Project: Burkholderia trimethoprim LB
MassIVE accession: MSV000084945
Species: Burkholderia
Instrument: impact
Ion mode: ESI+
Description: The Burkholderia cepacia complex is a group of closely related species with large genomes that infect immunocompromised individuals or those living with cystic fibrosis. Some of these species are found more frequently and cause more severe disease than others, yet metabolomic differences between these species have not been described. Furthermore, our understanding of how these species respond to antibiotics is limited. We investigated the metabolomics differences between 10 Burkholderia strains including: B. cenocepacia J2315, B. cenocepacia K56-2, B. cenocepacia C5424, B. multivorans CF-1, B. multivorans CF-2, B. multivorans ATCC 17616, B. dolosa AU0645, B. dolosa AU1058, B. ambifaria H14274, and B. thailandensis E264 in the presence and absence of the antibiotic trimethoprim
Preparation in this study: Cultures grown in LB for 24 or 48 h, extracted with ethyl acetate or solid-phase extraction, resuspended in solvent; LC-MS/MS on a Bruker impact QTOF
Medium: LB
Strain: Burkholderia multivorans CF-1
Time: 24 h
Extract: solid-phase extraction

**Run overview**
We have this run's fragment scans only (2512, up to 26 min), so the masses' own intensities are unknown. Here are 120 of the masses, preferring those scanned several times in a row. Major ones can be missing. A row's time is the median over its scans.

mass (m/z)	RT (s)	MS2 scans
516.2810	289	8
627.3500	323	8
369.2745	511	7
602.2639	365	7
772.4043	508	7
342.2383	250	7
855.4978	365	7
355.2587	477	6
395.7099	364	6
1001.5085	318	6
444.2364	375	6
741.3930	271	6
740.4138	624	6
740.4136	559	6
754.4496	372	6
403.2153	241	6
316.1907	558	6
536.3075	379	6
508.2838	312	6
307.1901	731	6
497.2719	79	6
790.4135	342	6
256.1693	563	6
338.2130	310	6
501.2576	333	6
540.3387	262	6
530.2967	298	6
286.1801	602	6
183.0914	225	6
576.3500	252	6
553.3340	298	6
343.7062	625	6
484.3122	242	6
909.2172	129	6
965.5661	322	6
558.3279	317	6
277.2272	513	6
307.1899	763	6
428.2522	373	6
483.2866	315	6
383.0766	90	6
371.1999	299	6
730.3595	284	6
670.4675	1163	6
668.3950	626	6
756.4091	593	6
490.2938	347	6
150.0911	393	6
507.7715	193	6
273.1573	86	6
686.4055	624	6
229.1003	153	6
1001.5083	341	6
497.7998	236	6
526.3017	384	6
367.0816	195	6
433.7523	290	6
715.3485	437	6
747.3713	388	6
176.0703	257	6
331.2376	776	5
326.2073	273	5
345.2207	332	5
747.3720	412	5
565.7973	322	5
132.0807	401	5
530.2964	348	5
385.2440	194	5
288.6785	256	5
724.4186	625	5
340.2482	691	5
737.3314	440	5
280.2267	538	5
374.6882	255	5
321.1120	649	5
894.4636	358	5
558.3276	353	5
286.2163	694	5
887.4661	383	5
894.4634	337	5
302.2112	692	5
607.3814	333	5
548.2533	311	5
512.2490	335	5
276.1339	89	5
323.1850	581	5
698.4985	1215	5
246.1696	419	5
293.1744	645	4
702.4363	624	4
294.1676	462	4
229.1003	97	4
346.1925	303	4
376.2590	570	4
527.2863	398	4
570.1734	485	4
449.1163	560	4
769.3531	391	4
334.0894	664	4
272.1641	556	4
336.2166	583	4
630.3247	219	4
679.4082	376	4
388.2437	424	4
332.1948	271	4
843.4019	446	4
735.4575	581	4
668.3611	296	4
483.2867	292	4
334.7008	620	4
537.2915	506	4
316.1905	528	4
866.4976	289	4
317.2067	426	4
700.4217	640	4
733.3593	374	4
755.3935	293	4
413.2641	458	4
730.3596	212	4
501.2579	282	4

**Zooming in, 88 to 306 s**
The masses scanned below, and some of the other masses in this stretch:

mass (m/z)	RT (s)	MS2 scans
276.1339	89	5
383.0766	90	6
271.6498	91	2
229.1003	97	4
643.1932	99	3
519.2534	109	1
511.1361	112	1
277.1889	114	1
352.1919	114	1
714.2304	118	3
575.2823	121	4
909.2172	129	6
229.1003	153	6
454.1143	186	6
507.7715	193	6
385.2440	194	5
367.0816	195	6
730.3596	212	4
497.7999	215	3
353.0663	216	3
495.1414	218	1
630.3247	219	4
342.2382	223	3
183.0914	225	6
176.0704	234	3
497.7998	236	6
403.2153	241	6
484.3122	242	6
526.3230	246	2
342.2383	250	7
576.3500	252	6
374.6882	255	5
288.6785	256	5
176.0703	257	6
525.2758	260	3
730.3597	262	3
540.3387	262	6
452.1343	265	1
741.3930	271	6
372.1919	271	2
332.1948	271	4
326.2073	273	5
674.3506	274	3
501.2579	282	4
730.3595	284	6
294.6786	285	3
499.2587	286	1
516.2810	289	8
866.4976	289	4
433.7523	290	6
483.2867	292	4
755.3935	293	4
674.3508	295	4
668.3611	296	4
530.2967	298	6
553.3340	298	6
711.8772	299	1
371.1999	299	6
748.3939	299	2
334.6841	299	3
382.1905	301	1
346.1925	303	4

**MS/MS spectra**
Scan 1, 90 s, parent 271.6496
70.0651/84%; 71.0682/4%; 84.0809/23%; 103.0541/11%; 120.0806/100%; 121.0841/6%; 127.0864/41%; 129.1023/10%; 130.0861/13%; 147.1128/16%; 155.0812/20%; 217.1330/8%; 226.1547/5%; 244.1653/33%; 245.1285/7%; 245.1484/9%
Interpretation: Small ions: 70.0651 C4H8N+. Often a marker: 70.0651 (proline immonium); isomers are possible.

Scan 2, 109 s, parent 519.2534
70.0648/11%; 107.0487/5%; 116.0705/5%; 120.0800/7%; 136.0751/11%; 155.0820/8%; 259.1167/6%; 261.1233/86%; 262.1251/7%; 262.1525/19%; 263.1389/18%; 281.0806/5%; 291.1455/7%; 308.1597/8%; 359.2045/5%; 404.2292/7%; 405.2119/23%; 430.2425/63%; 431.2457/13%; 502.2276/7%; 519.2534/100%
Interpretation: Likely formula C22H36N6O7 ([M+Na]+, ion C22H36N6NaO7+). Another ion of the same compound would help confirm this. Estimated probability 0.71.
Peak assignments: 70.0648: C4H8N+; 107.0487: C7H7O+; 116.0705: C5H10NO2+; 120.0800: C8H10N+; 136.0751: C8H10NO+; 155.0820: C7H11N2O2+; 261.1233: C14H17N2O3+; 262.1525: C12H21N3NaO2+; 263.1389: C14H19N2O3+; 291.1455: C14H19N4O3+; 308.1597: C15H22N3O4+; 404.2292: C20H30N5O4+; 430.2425: C20H33N5NaO4+ loss of C2H3NO3; 502.2276: C22H33N5NaO7+ loss of NH3; 519.2534: C22H36N6NaO7+ precursor

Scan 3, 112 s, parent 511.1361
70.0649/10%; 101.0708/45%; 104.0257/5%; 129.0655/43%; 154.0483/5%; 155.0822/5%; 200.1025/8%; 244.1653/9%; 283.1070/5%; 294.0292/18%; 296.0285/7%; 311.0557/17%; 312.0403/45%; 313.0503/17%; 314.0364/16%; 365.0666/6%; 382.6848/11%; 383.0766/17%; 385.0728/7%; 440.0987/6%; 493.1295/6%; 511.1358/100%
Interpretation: Small ions: 129.0655 C5H9N2O2+, 101.0708 C4H9N2O+, 70.0649 C4H8N+. Often a marker: 70.0649 (proline immonium); isomers are possible. Ranked ion formulas (unconfirmed): C26H19N6O6+ 0.09.

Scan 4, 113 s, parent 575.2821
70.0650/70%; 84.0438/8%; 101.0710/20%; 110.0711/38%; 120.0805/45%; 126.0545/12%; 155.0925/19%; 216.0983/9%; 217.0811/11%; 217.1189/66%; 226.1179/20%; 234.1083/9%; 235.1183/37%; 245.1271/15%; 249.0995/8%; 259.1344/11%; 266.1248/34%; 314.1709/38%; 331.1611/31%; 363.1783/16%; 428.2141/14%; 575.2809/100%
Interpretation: Tentatively NC(=O)CCC(NC(=O)C1CCCN1C(=O)C1CCCN1C(=O)C(N)Cc1ccccc1)C(=O)NC(CO)C(=O)O or a related isomer (C27H38N6O8, [M+H]+). Estimated probability 0.52.
Peak assignments: 70.0650: C4H8N+; 84.0438: C4H6NO+; 101.0710: C4H9N2O+; 110.0711: C5H8N3+; 120.0805: C8H10N+; 126.0545: C6H8NO2+; 155.0925: C6H11N4O+; 216.0983: C8H14N3O4+; 217.0811: C8H13N2O5+; 226.1179: C10H16N3O3+; 234.1083: C8H16N3O5+; 245.1271: C12H15N5O+•; 249.0995: C13H15NO4+•; 259.1344: C19H17N+•; 266.1248: C11H16N5O3+; 314.1709: C14H24N3O5+; 331.1611: C13H23N4O6+; 363.1783: C16H23N6O4+; 428.2141: C18H30N5O7+; 575.2809: C27H39N6O8+ precursor
Possible structures for C27H38N6O8 [M+H]+ (probability): 0.44 NC(=O)CCC(NC(=O)C1CCCN1C(=O)C1CCCN1C(=O)C(N)Cc1ccccc1)C(=O)NC(CO)C(=O)O; 0.56 not listed

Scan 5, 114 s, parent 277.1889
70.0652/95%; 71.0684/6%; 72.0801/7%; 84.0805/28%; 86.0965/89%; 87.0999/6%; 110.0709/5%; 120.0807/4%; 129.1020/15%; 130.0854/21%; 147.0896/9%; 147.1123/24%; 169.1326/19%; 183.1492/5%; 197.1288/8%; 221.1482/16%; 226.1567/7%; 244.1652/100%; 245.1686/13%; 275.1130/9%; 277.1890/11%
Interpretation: Small ions: 147.1123 C6H15N2O2+, 129.1020 C6H13N2O+, 86.0965 C5H12N+, 84.0805 C5H10N+, 72.0801 C4H10N+, 70.0652 C4H8N+. Often a marker: 86.0965 (leucine or isoleucine immonium), 84.0805 (lysine or pipecolate immonium), 70.0652 (proline immonium); isomers are possible.

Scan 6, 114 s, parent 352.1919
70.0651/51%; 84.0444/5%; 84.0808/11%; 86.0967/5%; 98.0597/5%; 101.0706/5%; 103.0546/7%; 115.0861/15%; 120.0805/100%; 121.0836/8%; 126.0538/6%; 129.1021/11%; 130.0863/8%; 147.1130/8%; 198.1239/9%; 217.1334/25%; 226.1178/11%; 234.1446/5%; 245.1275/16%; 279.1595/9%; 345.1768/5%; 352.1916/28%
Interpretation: Small ions: 147.1130 C6H15N2O2+, 130.0863 C6H12NO2+, 129.1021 C6H13N2O+, 120.0805 C8H10N+, 115.0861 C5H11N2O+, 103.0546 C8H7+, 84.0808 C5H10N+, 84.0444 C4H6NO+, 70.0651 C4H8N+. Often a marker: 120.0805 (phenylalanine immonium), 70.0651 (proline immonium); isomers are possible.

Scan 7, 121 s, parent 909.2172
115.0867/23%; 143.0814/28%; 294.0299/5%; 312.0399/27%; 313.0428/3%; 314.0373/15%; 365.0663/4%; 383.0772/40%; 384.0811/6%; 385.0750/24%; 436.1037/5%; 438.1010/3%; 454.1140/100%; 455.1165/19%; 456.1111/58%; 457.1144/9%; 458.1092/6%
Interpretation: Small ions: 143.0814 C6H11N2O2+, 115.0867 C5H11N2O+.

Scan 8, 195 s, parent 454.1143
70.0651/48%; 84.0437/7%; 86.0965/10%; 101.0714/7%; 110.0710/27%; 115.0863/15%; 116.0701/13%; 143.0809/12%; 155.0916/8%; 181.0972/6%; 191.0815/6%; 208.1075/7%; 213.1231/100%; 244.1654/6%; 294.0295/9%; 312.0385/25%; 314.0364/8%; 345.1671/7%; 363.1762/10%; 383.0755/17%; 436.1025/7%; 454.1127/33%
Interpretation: Likely formula C17H25Cl2N3O7 ([M+H]+, ion C17H26Cl2N3O7+). This scan alone may not settle the call. Estimated probability 0.88.
Peak assignments: 70.0651: C4H8N+; 84.0437: C4H6NO+; 86.0965: C5H12N+; 101.0714: C4H9N2O+; 110.0710: C5H8N3+; 115.0863: C5H11N2O+; 116.0701: C5H10NO2+; 143.0809: C6H11N2O2+; 181.0972: C9H13N2O2+; 191.0815: C10H11N2O2+; 208.1075: C10H14N3O2+; 213.1231: C10H17N2O3+; 244.1654: C11H22N3O3+; 294.0295: C11H14Cl2NO4+; 312.0385: C14H13ClO6+•; 383.0755: C14H21Cl2N2O6+ loss of C3H5NO; 436.1025: C17H24Cl2N3O6+ loss of H2O; 454.1127: C17H26Cl2N3O7+ precursor
Possible structures for C17H25Cl2N3O7 [M+H]+ (probability): 0.07 CC(N)C(=O)NC(C)C(=O)NC1C2C(=C(O)OC1(C)C(Cl)Cl)C(=O)CC(O)C2O (in silico); 0.06 CC(N)C(=O)CC(NC1C2C(C(=O)CC(O)C2O)C(=O)OC1(C)C(Cl)Cl)C(N)=O; 0.87 not listed

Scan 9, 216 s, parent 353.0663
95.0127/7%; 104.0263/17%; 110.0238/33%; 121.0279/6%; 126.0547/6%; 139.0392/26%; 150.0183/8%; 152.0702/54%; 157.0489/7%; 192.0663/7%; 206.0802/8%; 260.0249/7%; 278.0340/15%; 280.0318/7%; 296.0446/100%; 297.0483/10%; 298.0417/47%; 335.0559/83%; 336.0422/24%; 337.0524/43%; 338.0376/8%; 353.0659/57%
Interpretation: Tentative composition C13H19Cl2N2O5+. Estimated probability 0.68.
Peak assignments: 95.0127: C5H3O2+; 104.0263: C4H7ClN+; 110.0238: C5H4NO2+; 121.0279: C7H5O2+; 126.0547: C6H8NO2+; 139.0392: C7H7O3+; 150.0183: C7H4NO3+; 152.0702: C8H10NO2+; 157.0489: C7H9O4+; 192.0663: C10H10NO3+; 206.0802: C11H12NO3+; 278.0340: C11H14Cl2NO3+ loss of C2H5NO2; 296.0446: C11H16Cl2NO4+ loss of C2H3NO; 335.0559: C13H17Cl2N2O4+ loss of H2O; 353.0659: C13H19Cl2N2O5+ precursor
Possible structures for C13H18Cl2N2O5 [M+H]+ (probability): 0.22 CC1(C(Cl)Cl)OC(=O)C2=C(O)CC(O)CC2C1NC(=O)CN (in silico); 0.78 not listed

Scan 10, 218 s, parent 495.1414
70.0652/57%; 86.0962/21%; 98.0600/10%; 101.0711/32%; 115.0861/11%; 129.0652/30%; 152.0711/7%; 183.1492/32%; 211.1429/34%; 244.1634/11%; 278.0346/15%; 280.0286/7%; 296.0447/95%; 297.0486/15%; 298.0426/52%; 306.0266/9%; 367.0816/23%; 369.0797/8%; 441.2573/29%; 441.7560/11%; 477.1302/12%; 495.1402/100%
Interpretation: Mass differences fit H2O to 477.1302. Small ions: 152.0711 C8H10NO2+, 129.0652 C5H9N2O2+, 115.0861 C5H11N2O+, 101.0711 C4H9N2O+, 98.0600 C5H8NO+, 86.0962 C5H12N+, 70.0652 C4H8N+. Often a marker: 86.0962 (leucine or isoleucine immonium), 70.0652 (proline immonium); isomers are possible.

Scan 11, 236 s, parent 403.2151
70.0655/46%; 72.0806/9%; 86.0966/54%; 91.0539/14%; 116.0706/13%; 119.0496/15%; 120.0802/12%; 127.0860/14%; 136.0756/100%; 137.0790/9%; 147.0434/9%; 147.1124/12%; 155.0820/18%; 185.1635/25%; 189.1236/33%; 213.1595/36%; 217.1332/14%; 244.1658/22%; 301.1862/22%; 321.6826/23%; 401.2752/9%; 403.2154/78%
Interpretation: Small ions: 155.0820 C7H11N2O2+, 147.1124 C6H15N2O2+, 136.0756 C8H10NO+, 120.0802 C8H10N+, 116.0706 C5H10NO2+, 91.0539 C7H7+, 86.0966 C5H12N+, 72.0806 C4H10N+, 70.0655 C4H8N+. Often a marker: 136.0756 (tyrosine immonium), 86.0966 (leucine or isoleucine immonium), 70.0655 (proline immonium); isomers are possible.

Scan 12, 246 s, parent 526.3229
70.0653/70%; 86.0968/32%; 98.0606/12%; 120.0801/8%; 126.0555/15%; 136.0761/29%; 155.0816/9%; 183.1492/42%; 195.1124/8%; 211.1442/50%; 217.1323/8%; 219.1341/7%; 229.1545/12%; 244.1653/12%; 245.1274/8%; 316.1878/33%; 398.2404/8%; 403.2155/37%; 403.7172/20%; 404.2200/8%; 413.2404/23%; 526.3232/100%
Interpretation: Likely formula C25H43N5O7 ([M+H]+, ion C25H44N5O7+). Estimated probability 0.89. Class: Polypeptides. This scan alone may not settle the call.
Peak assignments: 70.0653: C4H8N+; 86.0968: C5H12N+; 98.0606: C5H8NO+; 120.0801: C8H10N+; 126.0555: C6H8NO2+; 136.0761: C8H10NO+; 155.0816: C7H11N2O2+; 183.1492: C10H19N2O+; 195.1124: C10H15N2O2+; 211.1442: C11H19N2O2+; 217.1323: C11H15N5+•; 219.1341: C9H19N2O4+; 229.1545: C11H21N2O3+; 244.1653: C11H22N3O3+; 245.1274: C14H17N2O2+; 398.2404: C18H32N5O5+; 526.3232: C25H44N5O7+ precursor

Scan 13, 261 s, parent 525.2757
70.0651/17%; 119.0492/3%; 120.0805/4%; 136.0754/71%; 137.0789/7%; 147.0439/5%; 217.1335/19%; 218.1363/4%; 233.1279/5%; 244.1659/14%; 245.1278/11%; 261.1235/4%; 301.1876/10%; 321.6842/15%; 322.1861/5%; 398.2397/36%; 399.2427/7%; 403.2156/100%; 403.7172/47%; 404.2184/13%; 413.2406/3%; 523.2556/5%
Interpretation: Small ions: 136.0754 C8H10NO+, 70.0651 C4H8N+. Often a marker: 136.0754 (tyrosine immonium), 70.0651 (proline immonium); isomers are possible.

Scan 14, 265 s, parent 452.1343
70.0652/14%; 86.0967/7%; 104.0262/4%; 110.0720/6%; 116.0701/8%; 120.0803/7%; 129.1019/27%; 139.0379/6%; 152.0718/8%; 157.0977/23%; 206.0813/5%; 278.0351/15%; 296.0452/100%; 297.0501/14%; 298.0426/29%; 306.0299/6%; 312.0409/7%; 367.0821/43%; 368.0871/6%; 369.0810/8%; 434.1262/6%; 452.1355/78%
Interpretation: Small ions: 129.1019 C6H13N2O+, 120.0803 C8H10N+, 116.0701 C5H10NO2+, 86.0967 C5H12N+, 70.0652 C4H8N+.

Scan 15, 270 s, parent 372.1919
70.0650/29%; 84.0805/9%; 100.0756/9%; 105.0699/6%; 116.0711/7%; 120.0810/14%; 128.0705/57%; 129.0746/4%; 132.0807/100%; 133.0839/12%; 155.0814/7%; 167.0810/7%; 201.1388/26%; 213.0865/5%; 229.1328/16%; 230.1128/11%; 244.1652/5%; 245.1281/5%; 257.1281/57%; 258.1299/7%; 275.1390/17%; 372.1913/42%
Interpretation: Likely formula C20H25N3O4 ([M+H]+, ion C20H26N3O4+). Estimated probability 0.73. Class: Carboxylic acids and derivatives.
Peak assignments: 70.0650: C4H8N+; 84.0805: C5H10N+; 100.0756: C5H10NO+; 105.0699: C8H9+; 116.0711: C5H10NO2+; 120.0810: C8H10N+; 128.0705: C6H10NO2+; 132.0807: C9H10N+; 155.0814: C7H11N2O2+; 167.0810: C8H11N2O2+; 201.1388: C13H17N2+; 213.0865: C9H13N2O4+; 229.1328: C14H17N2O+; 230.1128: C9H16N3O4+; 245.1281: C14H17N2O2+; 257.1281: C15H17N2O2+; 275.1390: C15H19N2O3+ loss of C5H7NO; 372.1913: C20H26N3O4+ precursor

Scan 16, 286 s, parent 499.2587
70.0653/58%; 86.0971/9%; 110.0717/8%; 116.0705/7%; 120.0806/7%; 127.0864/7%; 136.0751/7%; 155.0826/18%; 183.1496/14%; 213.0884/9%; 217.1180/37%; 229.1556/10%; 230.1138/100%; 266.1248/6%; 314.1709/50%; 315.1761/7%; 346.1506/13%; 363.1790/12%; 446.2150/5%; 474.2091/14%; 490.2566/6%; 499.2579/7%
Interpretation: Small ions: 127.0864 C6H11N2O+, 120.0806 C8H10N+, 116.0705 C5H10NO2+, 70.0653 C4H8N+. Often a marker: 70.0653 (proline immonium); isomers are possible.

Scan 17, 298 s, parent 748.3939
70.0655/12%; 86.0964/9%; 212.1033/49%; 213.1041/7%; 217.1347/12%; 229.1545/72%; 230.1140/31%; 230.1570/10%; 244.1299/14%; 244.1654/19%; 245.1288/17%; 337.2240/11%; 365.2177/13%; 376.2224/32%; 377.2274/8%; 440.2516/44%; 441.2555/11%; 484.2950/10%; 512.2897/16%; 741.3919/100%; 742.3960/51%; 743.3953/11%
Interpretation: Small ions: 86.0964 C5H12N+, 70.0655 C4H8N+.

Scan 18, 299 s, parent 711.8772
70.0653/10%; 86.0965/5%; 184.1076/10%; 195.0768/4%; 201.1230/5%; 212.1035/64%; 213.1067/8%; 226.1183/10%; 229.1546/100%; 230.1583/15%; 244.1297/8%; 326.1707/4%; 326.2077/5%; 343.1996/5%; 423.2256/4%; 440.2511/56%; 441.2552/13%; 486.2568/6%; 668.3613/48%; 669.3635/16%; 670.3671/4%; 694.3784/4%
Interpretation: Small ions: 86.0965 C5H12N+, 70.0653 C4H8N+.

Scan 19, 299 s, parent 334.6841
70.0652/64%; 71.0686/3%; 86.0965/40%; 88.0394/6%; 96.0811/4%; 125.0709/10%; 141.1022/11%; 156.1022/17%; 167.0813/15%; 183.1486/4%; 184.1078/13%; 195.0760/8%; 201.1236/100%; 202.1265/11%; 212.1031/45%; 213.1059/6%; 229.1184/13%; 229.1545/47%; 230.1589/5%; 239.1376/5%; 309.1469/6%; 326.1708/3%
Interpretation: Small ions: 125.0709 C6H9N2O+, 88.0394 C3H6NO2+, 86.0965 C5H12N+, 70.0652 C4H8N+. Often a marker: 86.0965 (leucine or isoleucine immonium), 70.0652 (proline immonium); isomers are possible.

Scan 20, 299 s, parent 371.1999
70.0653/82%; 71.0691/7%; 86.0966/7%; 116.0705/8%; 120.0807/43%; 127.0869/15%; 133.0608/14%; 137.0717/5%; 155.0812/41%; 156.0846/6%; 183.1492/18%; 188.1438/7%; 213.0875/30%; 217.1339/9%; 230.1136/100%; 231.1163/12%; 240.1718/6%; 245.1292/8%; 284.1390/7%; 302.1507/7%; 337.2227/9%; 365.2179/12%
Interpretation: Small ions: 155.0812 C7H11N2O2+, 127.0869 C6H11N2O+, 120.0807 C8H10N+, 116.0705 C5H10NO2+, 86.0966 C5H12N+, 70.0653 C4H8N+. Often a marker: 120.0807 (phenylalanine immonium), 70.0653 (proline immonium); isomers are possible.

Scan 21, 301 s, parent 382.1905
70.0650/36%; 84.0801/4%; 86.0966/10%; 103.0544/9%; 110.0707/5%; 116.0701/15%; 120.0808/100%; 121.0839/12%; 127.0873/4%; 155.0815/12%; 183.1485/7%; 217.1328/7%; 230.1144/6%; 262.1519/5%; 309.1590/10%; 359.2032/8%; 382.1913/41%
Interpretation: Small ions: 155.0815 C7H11N2O2+, 120.0808 C8H10N+, 116.0701 C5H10NO2+, 110.0707 C5H8N3+, 103.0544 C8H7+, 86.0966 C5H12N+, 70.0650 C4H8N+. Often a marker: 120.0808 (phenylalanine immonium), 70.0650 (proline immonium); isomers are possible. Ranked ion formulas (unconfirmed): C17H28N5O3S+ 0.17.

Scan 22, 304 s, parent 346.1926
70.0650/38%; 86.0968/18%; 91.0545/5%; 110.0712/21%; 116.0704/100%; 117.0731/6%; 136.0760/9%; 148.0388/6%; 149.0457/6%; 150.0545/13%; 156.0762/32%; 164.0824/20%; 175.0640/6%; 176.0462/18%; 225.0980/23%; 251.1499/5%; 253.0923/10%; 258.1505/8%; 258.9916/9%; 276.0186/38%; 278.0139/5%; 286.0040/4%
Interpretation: Small ions: 136.0760 C8H10NO+, 116.0704 C5H10NO2+, 110.0712 C5H8N3+, 86.0968 C5H12N+, 70.0650 C4H8N+. Often a marker: 110.0712 (histidine immonium), 86.0968 (leucine or isoleucine immonium), 70.0650 (proline immonium); isomers are possible.

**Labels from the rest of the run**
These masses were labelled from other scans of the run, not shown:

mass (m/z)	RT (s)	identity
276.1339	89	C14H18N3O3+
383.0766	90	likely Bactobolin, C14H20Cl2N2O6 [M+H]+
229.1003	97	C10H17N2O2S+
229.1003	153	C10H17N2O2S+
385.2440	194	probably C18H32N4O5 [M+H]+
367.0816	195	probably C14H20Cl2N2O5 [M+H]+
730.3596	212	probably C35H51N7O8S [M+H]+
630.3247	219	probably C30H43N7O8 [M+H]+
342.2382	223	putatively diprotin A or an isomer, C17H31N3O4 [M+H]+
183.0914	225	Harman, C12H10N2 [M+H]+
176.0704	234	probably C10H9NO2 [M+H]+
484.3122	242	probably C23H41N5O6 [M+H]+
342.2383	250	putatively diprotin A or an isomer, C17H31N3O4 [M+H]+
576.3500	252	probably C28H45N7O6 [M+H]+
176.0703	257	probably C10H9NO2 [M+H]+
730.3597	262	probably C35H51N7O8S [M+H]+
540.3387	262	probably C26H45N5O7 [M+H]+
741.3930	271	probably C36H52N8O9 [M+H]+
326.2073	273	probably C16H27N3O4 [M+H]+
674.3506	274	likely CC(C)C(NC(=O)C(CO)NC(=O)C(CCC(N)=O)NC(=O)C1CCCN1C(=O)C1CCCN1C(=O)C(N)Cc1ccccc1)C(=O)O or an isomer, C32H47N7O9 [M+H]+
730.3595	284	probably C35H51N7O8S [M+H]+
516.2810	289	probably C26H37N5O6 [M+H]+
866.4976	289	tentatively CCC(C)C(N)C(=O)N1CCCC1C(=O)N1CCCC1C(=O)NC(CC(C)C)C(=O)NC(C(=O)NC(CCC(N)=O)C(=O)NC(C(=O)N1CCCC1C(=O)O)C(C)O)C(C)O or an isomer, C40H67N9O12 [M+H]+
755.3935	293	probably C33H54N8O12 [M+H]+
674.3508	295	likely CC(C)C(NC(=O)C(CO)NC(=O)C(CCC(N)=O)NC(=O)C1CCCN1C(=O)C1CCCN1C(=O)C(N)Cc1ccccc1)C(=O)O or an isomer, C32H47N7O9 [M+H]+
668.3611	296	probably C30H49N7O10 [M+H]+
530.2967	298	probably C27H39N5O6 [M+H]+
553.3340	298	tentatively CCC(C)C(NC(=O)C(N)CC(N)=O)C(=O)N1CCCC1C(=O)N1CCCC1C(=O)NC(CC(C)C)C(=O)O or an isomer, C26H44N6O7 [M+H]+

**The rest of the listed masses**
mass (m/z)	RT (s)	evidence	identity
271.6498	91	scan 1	not assigned
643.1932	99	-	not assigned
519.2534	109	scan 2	probably C22H36N6O7 [M+Na]+
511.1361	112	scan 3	not assigned
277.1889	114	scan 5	not assigned
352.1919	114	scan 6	not assigned
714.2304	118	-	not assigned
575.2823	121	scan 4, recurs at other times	tentatively NC(=O)CCC(NC(=O)C1CCCN1C(=O)C1CCCN1C(=O)C(N)Cc1ccccc1)C(=O)NC(CO)C(=O)O or an isomer, C27H38N6O8 [M+H]+ (perhaps background, or a peak's tail)
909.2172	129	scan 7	not assigned
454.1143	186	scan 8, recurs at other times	probably C17H25Cl2N3O7 [M+H]+ (perhaps background, or a peak's tail)
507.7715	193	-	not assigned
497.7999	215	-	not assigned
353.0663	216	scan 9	tentatively C13H19Cl2N2O5+
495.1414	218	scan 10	not assigned
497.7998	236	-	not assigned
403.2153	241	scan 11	not assigned
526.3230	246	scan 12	probably C25H43N5O7 [M+H]+
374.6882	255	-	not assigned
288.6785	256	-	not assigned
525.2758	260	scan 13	not assigned
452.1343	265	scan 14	not assigned
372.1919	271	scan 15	probably C20H25N3O4 [M+H]+
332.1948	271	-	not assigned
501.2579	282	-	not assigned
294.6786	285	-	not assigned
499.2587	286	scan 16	not assigned
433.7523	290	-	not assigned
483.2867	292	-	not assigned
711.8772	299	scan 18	not assigned
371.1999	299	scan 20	not assigned
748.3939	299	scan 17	not assigned
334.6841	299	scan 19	not assigned
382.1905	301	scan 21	not assigned
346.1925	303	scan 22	not assigned